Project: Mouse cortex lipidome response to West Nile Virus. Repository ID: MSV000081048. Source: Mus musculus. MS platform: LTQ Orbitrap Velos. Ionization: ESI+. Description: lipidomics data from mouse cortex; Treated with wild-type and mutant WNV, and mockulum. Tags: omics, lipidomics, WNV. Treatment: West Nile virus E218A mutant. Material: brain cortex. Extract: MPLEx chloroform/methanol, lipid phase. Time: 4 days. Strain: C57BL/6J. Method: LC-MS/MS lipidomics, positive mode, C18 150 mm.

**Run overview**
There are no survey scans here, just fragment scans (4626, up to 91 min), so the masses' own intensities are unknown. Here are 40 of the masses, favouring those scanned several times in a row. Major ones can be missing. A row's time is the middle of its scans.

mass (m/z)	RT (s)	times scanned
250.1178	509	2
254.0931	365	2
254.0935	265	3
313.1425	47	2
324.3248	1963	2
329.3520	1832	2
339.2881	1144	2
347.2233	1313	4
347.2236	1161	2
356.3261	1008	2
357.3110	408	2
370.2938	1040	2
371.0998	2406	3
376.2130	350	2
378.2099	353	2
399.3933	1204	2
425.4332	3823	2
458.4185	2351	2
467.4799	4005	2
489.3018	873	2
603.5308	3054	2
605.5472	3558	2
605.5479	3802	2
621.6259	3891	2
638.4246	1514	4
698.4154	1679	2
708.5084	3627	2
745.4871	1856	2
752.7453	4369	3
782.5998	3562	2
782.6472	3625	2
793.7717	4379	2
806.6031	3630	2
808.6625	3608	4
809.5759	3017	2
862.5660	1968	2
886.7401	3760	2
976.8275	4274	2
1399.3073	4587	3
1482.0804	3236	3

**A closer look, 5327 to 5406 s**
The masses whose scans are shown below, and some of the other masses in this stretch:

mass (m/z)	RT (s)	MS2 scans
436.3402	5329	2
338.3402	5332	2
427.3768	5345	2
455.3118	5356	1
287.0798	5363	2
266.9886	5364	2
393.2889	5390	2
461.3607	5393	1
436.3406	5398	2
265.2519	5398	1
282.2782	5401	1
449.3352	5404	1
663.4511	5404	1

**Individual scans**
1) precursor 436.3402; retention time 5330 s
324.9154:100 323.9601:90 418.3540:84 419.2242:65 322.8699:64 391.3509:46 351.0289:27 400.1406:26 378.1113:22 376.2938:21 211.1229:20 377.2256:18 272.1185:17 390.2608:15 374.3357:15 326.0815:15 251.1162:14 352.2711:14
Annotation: Tentative composition C26H46NO4+. Much of the strong signal is not assigned to this ion.

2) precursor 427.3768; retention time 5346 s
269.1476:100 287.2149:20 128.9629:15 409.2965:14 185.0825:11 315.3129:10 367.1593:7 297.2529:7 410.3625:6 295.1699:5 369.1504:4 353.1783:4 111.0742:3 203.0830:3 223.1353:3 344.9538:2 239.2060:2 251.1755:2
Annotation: Ion formula C26H51O4+; adduct and structure open. This scan alone may not settle the call. Much of the strong signal is not assigned to this ion.

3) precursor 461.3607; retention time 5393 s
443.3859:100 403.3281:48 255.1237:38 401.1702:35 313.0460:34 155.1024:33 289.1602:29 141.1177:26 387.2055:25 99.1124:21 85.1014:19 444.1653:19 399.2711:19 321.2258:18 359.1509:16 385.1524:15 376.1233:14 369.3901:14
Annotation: Tentative composition C29H49O4+. Another ion of the same compound would help confirm this. Much of the strong signal is not assigned to this ion.

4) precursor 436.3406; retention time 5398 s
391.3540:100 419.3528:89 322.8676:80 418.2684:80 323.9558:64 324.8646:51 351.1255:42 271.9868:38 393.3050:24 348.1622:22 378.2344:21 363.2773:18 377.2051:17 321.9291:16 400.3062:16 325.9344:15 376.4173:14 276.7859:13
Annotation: Tentative composition C26H46NO4+. Much of the strong signal is not assigned to this ion.

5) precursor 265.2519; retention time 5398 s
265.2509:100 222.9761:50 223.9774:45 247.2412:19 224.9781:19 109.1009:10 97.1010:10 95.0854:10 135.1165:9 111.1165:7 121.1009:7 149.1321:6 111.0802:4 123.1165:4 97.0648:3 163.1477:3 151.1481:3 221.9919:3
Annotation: Ion formula C18H33O+; adduct and structure open.

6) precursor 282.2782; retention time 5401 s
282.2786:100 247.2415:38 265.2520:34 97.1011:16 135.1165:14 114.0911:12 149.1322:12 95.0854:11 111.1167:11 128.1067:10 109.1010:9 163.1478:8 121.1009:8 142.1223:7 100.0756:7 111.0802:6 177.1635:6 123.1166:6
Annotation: A weak lead: FA 18:1 amide, C18H35NO, [M+H]+. (p = 0.53).
Peak formulas, by exact mass: 282.2786 = C18H36NO+ (precursor); 265.2520 = C18H33O+ (NH3 lost); 247.2415 = C18H31+ (H2O + NH3 lost); 149.1322 = C11H17+; 142.1223 = C8H16NO+; 135.1165 = C10H15+; 128.1067 = C7H14NO+; 123.1166 = C9H15+; 121.1009 = C9H13+; 114.0911 = C6H12NO+; 111.1167 = C8H15+; 111.0802 = C7H11O+; 109.1010 = C8H13+; 100.0756 = C5H10NO+; 97.1011 = C7H13+; 95.0854 = C7H11+

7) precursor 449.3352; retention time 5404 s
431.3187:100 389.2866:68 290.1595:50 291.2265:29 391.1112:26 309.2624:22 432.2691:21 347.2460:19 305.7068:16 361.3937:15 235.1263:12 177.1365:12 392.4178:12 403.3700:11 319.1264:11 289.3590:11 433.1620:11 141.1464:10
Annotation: Tentative composition C26H45N2O4+.

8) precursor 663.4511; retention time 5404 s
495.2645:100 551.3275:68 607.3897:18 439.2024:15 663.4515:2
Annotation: Likely Tris(2,4-di-tert-butylphenyl)phosphate, CC(C)(C)c1ccc(OP(=O)(Oc2ccc(C(C)(C)C)cc2C(C)(C)C)Oc2ccc(C(C)(C)C)cc2C(C)(C)C)c(C(C)(C)C)c1 (C42H63O4P, [M+H]+). (p = 0.80). Class: Organic phosphoric acids and derivatives.
Ranked candidates for C42H63O4P [M+H]+: Tris(2,4-di-tert-butylphenyl)phosphate, CC(C)(C)c1ccc(OP(=O)(Oc2ccc(C(C)(C)C)cc2C(C)(C)C)Oc2ccc(C(C)(C)C)cc2C(C)(C)C)c(C(C)(C)C)c1 80%; tris(3,5-ditert-butylphenyl) phosphate, CC(C)(C)c1cc(OP(=O)(Oc2cc(C(C)(C)C)cc(C(C)(C)C)c2)Oc2cc(C(C)(C)C)cc(C(C)(C)C)c2)cc(C(C)(C)C)c1 4%; something else 16%
Peak formulas, by exact mass: 663.4515 = C42H64O4P+ (precursor); 607.3897 = C38H56O4P+ (C4H8 lost); 551.3275 = C34H48O4P+; 495.2645 = C30H40O4P+; 439.2024 = C26H32O4P+

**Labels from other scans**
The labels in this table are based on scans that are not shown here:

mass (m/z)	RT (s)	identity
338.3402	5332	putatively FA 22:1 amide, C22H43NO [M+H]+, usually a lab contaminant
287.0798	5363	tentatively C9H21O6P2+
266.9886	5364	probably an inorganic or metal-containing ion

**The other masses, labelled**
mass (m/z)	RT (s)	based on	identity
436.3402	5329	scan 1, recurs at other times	tentatively C26H46NO4+ (the spectrum may be mixed) (perhaps background, or a peak's tail)
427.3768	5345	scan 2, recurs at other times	probably C26H51O4+ (the spectrum may be mixed) (perhaps background, or a peak's tail)
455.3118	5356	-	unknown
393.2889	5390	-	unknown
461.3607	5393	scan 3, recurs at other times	tentatively C29H49O4+ (the spectrum may be mixed) (perhaps background, or a peak's tail)
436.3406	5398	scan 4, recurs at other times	tentatively C26H46NO4+ (the spectrum may be mixed) (perhaps background, or a peak's tail)
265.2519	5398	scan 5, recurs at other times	probably C18H33O+ (perhaps background, or a peak's tail)
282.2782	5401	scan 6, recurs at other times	tentatively FA 18:1 amide, C18H35NO [M+H]+, usually a lab contaminant (perhaps background, or a peak's tail)
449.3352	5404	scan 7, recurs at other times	tentatively C26H45N2O4+ (perhaps background, or a peak's tail)
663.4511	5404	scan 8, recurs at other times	likely Tris(2,4-di-tert-butylphenyl)phosphate, C42H63O4P [M+H]+, usually a lab contaminant (perhaps background, or a peak's tail)